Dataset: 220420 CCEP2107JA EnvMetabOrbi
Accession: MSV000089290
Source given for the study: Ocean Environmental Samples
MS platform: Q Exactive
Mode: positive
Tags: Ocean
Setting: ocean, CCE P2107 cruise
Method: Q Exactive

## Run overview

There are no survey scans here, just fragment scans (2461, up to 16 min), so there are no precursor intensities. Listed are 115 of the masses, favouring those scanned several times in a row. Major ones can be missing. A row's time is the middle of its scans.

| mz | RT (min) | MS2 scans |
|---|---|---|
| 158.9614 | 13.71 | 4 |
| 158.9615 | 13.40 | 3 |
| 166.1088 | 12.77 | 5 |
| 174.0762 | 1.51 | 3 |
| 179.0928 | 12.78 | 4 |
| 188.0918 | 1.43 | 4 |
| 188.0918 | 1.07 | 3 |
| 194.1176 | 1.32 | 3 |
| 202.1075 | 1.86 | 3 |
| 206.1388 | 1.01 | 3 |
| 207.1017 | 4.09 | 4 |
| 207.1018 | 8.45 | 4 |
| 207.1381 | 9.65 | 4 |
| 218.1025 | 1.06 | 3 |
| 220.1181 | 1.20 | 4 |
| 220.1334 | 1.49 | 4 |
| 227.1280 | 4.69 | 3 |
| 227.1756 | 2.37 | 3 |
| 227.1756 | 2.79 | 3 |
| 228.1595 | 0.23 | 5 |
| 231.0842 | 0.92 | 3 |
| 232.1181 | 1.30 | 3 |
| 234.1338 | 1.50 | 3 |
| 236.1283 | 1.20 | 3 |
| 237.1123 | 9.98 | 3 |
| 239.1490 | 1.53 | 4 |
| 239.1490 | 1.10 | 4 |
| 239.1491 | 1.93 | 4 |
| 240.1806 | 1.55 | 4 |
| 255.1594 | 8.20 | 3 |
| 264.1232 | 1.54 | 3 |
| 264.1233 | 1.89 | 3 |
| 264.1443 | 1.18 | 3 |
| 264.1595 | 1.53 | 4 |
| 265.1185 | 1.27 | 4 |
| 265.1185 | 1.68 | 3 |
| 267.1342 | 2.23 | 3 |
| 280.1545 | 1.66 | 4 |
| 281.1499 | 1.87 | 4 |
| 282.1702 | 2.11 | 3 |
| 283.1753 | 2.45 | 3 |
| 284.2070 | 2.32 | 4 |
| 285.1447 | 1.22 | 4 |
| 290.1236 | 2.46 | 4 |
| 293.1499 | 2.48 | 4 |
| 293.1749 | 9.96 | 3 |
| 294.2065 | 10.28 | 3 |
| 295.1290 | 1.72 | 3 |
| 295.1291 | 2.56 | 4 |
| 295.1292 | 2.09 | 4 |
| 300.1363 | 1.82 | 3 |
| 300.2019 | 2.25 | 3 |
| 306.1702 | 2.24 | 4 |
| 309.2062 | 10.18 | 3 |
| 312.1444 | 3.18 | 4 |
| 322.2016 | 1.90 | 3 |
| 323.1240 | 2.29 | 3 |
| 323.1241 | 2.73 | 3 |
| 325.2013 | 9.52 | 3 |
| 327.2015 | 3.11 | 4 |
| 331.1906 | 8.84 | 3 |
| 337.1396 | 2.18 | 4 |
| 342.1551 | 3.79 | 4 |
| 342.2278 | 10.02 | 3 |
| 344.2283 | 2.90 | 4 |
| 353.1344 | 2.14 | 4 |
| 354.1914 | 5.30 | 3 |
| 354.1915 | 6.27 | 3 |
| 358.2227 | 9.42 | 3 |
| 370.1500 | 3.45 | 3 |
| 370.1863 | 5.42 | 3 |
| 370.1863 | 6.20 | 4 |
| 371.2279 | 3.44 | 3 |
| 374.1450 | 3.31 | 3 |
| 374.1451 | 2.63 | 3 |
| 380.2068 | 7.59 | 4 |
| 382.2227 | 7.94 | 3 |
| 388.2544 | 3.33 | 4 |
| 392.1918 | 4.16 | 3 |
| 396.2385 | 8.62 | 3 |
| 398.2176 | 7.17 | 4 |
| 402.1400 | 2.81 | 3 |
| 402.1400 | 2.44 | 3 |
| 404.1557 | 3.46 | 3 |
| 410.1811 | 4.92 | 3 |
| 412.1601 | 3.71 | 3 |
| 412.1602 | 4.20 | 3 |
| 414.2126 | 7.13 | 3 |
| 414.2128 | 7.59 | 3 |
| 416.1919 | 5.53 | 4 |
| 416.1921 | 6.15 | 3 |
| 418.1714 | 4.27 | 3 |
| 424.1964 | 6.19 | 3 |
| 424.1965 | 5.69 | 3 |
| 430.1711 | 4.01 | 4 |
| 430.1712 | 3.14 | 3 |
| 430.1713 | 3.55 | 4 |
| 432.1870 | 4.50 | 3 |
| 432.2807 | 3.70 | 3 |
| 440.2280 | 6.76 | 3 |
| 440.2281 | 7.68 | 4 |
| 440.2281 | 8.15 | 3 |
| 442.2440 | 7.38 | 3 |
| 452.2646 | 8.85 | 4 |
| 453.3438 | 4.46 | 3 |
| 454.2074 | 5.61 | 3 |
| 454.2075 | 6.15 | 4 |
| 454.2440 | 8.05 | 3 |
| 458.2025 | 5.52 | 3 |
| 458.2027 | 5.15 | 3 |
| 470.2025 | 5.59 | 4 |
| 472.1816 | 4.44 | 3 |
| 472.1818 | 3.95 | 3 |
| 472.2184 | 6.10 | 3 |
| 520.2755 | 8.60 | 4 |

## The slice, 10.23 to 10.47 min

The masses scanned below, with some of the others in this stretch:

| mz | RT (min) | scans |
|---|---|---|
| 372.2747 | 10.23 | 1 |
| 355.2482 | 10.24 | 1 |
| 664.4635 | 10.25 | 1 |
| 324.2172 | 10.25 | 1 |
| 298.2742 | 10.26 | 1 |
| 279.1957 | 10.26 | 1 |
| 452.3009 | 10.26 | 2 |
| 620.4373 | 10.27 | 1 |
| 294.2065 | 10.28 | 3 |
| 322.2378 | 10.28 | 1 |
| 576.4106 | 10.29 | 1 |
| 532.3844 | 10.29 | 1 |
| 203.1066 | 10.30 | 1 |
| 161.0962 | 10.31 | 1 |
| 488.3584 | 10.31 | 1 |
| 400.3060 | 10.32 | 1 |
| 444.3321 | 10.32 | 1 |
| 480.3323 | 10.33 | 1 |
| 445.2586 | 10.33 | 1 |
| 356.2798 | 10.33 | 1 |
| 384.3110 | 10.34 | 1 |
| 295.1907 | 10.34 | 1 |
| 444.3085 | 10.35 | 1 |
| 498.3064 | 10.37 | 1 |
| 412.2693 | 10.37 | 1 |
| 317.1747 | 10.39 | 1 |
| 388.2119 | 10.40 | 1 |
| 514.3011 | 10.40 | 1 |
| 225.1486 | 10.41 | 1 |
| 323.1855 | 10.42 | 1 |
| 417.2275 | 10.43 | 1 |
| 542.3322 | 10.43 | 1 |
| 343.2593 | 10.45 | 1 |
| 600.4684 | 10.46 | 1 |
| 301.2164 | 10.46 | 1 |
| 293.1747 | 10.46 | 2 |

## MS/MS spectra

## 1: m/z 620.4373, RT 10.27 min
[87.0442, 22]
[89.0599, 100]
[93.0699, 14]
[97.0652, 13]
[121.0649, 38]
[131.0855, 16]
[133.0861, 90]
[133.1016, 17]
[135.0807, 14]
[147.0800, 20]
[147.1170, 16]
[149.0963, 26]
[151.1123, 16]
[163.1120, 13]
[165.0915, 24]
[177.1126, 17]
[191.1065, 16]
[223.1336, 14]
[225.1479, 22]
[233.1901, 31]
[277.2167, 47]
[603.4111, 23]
Tentatively CCCCCCCCc1ccc(OCCOCCOCCOCCOCCOCCOCCOCCOCCO)cc1 or a related isomer (C32H58O10, [M+NH4]+). Estimated probability 0.51.
Ranked candidates for C32H58O10 [M+NH4]+:
  CCCCCCCCc1ccc(OCCOCCOCCOCCOCCOCCOCCOCCOCCO)cc1 0.17
  Igepal CA, CC(C)(C)CC(C)(C)c1ccc(OCCOCCOCCOCCOCCOCCOCCOCCOCCO)cc1 0.17
  none of these 0.66

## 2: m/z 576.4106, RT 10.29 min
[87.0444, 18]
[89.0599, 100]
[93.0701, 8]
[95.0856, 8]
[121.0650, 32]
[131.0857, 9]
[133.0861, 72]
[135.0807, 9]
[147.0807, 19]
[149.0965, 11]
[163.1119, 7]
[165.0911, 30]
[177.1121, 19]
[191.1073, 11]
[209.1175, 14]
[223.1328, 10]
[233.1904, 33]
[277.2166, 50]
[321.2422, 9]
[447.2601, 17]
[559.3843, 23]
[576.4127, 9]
Tentatively Anapoe-X-114, CC(C)(C)CC(C)(C)c1ccc(OCCOCCOCCOCCOCCOCCOCCOCCO)cc1 (C30H54O9, [M+NH4]+). Estimated probability 0.51.
Ranked candidates for C30H54O9 [M+NH4]+:
  Anapoe-X-114, CC(C)(C)CC(C)(C)c1ccc(OCCOCCOCCOCCOCCOCCOCCOCCO)cc1 0.51
  CCCCCCCCc1ccc(OCCOCCOCCOCCOCCOCCOCCOCCO)cc1 0.11
  none of these 0.38

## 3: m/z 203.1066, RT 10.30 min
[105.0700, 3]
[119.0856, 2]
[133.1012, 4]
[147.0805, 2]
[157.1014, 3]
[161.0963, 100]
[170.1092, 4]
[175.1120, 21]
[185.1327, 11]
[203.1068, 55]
Ion formula C13H15O2+; adduct and structure open. Estimated probability 1.00.

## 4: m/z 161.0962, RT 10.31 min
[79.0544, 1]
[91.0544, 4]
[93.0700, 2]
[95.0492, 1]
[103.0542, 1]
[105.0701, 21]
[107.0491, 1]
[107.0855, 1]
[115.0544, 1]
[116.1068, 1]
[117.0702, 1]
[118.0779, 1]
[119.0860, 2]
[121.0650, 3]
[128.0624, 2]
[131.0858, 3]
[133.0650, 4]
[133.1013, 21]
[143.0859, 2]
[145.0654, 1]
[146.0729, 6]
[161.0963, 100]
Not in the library, but it fragments like 4-Phenyl-3-buten-2-one (CC(=O)C=Cc1ccccc1) offset by +14.0157 = +CH2. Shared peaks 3, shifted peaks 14. That gives C11H12O ([M+H]+). Probably one more CH2 (methylated form or homolog); the site is not known. The scaffold is a hypothesis.

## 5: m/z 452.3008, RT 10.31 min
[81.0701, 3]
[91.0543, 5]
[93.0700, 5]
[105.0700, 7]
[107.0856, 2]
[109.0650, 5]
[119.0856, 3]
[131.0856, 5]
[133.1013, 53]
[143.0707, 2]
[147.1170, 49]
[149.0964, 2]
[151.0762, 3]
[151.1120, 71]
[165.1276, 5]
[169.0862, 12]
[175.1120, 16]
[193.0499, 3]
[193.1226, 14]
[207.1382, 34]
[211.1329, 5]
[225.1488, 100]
Likely formula C25H38O6 ([M+NH4]+, ion C25H42NO6+). Estimated probability 0.99.

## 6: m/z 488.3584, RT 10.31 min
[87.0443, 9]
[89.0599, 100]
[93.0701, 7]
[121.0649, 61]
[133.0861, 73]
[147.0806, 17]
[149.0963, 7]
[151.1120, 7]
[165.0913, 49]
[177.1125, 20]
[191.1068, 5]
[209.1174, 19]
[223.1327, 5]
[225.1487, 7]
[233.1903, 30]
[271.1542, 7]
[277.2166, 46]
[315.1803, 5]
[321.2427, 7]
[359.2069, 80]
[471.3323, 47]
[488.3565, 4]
[M+NH4]+ of C26H46O7, probably CC(C)(C)CC(C)(C)c1ccc(OCCOCCOCCOCCOCCOCCO)cc1. Estimated probability 0.77.
Ranked candidates for C26H46O7 [M+NH4]+:
  CC(C)(C)CC(C)(C)c1ccc(OCCOCCOCCOCCOCCOCCO)cc1 0.77
  none of these 0.23

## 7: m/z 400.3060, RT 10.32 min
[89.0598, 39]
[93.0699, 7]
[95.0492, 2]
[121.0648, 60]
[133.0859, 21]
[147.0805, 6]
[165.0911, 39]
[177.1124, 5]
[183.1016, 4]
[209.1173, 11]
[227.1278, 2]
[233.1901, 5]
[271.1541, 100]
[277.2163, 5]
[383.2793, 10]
[M+NH4]+ of C22H38O5, probably Triton X-45(n=4), CC(C)(C)CC(C)(C)c1ccc(OCCOCCOCCOCCO)cc1. Estimated probability 0.79.
Ranked candidates for C22H38O5 [M+NH4]+:
  Triton X-45(n=4), CC(C)(C)CC(C)(C)c1ccc(OCCOCCOCCOCCO)cc1 0.79
  none of these 0.21

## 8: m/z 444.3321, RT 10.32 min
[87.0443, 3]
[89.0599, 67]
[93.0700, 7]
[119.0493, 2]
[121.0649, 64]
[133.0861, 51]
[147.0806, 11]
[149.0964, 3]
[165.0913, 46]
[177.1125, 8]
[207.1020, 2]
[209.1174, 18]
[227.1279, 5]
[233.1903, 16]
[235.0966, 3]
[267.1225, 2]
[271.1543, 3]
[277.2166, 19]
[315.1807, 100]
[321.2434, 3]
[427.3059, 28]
[M+NH4]+ of C24H42O6, probably CC(C)(C)CC(C)(C)c1ccc(OCCOCCOCCOCCOCCO)cc1. Estimated probability 0.76.
Ranked candidates for C24H42O6 [M+NH4]+:
  CC(C)(C)CC(C)(C)c1ccc(OCCOCCOCCOCCOCCO)cc1 0.76
  none of these 0.24

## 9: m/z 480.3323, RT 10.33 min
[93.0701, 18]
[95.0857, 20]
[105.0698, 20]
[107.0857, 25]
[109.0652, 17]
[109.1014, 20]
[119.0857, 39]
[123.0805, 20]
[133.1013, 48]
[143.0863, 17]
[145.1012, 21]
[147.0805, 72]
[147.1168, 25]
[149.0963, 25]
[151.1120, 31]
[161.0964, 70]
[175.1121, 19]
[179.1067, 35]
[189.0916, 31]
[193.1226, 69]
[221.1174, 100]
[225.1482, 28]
Ion formula C27H46NO6+; adduct and structure open. Estimated probability 0.93.

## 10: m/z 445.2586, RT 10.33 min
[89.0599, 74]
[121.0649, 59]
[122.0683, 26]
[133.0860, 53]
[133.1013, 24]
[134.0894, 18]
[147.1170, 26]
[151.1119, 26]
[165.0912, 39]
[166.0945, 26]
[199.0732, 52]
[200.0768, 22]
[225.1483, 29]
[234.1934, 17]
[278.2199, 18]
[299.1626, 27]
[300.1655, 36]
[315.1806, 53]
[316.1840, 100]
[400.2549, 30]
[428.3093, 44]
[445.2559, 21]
Ion formula C26H37O6+; adduct and structure open. This scan alone may not settle the call.

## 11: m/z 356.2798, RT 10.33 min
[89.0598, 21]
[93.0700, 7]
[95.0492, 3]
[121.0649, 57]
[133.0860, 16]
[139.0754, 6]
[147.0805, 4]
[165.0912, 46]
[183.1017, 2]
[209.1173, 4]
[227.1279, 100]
Ion formula C20H38NO4+; adduct and structure open. Estimated probability 1.00.

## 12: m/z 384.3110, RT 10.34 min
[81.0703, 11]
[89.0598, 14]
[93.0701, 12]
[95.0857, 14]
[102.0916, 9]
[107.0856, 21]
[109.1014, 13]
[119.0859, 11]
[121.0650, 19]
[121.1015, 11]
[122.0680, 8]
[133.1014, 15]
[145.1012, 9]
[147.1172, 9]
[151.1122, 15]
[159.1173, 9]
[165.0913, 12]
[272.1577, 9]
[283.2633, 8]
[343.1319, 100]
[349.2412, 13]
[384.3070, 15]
Ion formula C22H42NO4+; adduct and structure open. Another ion of the same compound would help confirm this. Estimated probability 0.95.

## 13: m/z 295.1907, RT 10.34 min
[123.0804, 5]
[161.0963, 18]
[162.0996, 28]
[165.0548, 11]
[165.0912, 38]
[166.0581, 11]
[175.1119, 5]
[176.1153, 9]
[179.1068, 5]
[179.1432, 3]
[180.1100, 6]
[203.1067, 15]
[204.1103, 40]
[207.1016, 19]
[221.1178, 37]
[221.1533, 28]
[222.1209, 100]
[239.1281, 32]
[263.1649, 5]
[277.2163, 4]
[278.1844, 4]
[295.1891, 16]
Likely formula C17H26O4 ([M+H]+, ion C17H27O4+).

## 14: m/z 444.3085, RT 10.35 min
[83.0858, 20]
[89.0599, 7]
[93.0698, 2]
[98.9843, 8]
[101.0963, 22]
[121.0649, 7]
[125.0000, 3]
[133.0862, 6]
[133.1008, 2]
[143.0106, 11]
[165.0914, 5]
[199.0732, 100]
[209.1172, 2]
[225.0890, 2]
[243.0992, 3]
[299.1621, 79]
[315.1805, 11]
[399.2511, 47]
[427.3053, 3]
Likely formula C20H43O7P ([M+NH4]+, ion C20H47NO7P+). Estimated probability 0.82.
Ranked candidates for C20H43O7P [M+NH4]+:
  CCCCCCOCCOP(=O)(OCCOCCCC)OCCOCCCC (in silico) 0.10
  none of these 0.90

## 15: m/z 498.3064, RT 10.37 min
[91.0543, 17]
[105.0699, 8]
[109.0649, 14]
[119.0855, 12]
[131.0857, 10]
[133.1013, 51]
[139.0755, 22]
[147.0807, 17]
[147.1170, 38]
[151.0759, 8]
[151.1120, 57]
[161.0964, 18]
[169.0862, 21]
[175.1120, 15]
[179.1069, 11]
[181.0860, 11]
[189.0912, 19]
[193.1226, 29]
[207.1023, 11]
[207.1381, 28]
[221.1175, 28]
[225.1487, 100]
Ion formula C26H44NO8+; adduct and structure open. Estimated probability 1.00.

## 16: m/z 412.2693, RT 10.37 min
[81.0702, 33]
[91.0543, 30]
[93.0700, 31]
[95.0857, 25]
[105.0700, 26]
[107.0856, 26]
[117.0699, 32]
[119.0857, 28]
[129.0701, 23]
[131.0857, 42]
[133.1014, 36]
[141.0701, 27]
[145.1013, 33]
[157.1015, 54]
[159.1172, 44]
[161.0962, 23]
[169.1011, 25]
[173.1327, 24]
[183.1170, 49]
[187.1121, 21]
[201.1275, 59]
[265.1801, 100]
Ion formula C22H38NO6+; adduct and structure open. Estimated probability 1.00.

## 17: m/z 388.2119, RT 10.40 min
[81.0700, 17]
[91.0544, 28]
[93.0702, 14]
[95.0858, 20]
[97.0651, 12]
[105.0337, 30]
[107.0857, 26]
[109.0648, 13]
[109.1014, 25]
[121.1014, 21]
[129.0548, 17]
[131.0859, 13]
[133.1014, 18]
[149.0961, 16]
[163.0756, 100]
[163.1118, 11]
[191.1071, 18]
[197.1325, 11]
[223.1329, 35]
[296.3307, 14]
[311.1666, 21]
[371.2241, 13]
Best ion formula, uncertain: C22H30NO5+. Estimated probability 0.81.

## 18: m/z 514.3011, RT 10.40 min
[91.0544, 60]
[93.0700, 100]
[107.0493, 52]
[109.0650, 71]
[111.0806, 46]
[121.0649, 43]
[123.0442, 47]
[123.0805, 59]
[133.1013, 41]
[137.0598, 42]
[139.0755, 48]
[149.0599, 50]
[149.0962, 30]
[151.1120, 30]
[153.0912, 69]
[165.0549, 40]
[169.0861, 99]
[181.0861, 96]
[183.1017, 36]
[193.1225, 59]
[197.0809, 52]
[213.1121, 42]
Likely formula C26H40O9 ([M+NH4]+, ion C26H44NO9+). Estimated probability 0.98.

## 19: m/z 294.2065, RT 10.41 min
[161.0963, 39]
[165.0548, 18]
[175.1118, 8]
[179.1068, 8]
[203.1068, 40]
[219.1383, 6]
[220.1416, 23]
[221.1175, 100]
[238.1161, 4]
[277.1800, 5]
Ion formula C17H28NO3+; adduct and structure open. Estimated probability 1.00.

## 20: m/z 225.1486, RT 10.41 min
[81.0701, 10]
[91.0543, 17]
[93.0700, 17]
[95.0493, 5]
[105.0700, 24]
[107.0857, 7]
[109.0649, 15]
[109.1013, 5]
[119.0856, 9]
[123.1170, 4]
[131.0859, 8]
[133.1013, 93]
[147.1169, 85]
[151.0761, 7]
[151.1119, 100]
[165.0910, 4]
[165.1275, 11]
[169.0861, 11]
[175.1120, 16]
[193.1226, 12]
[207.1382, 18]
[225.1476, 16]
Ion formula C13H21O3+; adduct and structure open. Estimated probability 1.00.

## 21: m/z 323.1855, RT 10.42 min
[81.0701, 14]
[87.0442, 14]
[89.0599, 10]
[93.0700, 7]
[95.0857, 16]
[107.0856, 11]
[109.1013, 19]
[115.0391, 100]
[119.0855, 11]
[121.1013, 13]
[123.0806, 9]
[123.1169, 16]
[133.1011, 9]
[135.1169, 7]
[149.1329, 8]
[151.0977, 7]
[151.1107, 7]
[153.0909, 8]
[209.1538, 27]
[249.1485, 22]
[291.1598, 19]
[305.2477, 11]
Likely formula C18H26O5 ([M+H]+, ion C18H27O5+). Estimated probability 0.73.

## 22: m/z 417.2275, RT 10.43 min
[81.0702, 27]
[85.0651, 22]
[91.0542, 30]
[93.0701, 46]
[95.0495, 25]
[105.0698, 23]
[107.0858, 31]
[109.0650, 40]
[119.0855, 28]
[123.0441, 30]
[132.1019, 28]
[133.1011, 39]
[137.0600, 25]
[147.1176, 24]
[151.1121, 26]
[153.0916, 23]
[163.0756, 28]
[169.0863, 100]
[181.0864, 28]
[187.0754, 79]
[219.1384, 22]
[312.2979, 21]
Likely formula C24H32O6 ([M+H]+, ion C24H33O6+). Estimated probability 0.71.

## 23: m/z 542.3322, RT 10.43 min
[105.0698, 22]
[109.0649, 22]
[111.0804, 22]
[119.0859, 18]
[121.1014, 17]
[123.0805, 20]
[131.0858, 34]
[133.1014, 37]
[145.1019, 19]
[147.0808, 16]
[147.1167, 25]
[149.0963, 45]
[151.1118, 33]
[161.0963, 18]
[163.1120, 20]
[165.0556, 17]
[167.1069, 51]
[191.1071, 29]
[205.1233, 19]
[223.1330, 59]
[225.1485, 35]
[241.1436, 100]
Best ion formula, uncertain: C28H48NO9+. Estimated probability 0.57.

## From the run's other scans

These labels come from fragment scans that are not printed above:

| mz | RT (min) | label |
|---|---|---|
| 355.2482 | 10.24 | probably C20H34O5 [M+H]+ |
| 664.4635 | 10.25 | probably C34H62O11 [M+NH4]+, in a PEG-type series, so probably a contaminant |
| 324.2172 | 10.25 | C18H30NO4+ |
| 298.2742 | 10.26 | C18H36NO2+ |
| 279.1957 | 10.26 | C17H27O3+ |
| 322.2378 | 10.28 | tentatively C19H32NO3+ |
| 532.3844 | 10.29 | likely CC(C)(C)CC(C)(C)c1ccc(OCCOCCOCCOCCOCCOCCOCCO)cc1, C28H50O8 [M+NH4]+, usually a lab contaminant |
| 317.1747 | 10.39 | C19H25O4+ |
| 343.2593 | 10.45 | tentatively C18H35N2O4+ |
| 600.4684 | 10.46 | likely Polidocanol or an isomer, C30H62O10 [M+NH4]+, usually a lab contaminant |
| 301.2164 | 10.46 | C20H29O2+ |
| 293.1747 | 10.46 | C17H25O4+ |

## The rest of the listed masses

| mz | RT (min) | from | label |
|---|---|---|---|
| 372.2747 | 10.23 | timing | probably [M+NH4]+ of the molecule that gives 355.2482 (C20H34O5) |
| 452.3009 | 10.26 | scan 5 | probably C25H38O6 [M+NH4]+ |
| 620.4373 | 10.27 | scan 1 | tentatively CCCCCCCCc1ccc(OCCOCCOCCOCCOCCOCCOCCOCCOCCO)cc1 or an isomer, C32H58O10 [M+NH4]+, usually a lab contaminant |
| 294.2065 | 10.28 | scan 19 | C17H28NO3+ |
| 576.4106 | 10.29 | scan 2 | tentatively Anapoe-X-114, C30H54O9 [M+NH4]+, usually a lab contaminant |
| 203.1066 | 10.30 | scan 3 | C13H15O2+ |
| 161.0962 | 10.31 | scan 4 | probably C11H12O [M+H]+ |
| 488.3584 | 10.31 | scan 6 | likely CC(C)(C)CC(C)(C)c1ccc(OCCOCCOCCOCCOCCOCCO)cc1, C26H46O7 [M+NH4]+, usually a lab contaminant |
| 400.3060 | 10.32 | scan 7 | likely Triton X-45(n=4), C22H38O5 [M+NH4]+, usually a lab contaminant |
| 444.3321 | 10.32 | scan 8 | likely CC(C)(C)CC(C)(C)c1ccc(OCCOCCOCCOCCOCCO)cc1, C24H42O6 [M+NH4]+, usually a lab contaminant |
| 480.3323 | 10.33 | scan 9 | C27H46NO6+ |
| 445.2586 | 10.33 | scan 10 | probably C26H37O6+ |
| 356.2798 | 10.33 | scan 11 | C20H38NO4+, in a PEG-type series, so probably a contaminant |
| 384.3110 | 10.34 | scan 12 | probably C22H42NO4+ |
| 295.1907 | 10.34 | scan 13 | probably C17H26O4 [M+H]+ |
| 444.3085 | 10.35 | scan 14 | probably C20H43O7P [M+NH4]+ |
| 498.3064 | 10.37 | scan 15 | C26H44NO8+ |
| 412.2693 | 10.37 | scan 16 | C22H38NO6+ |
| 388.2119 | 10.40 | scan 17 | tentatively C22H30NO5+ |
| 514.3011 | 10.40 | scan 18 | probably C26H40O9 [M+NH4]+ |
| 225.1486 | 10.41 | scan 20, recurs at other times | C13H21O3+ (perhaps background, or a peak's tail) |
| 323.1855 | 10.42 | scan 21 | probably C18H26O5 [M+H]+ |
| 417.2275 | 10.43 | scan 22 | probably C24H32O6 [M+H]+ |
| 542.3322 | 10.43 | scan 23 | tentatively C28H48NO9+ |

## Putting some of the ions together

- At 10.24 min, 2 masses probably come from one molecule, C20H34O5: 355.2482 [M+H]+ and 372.2747 [M+NH4]+.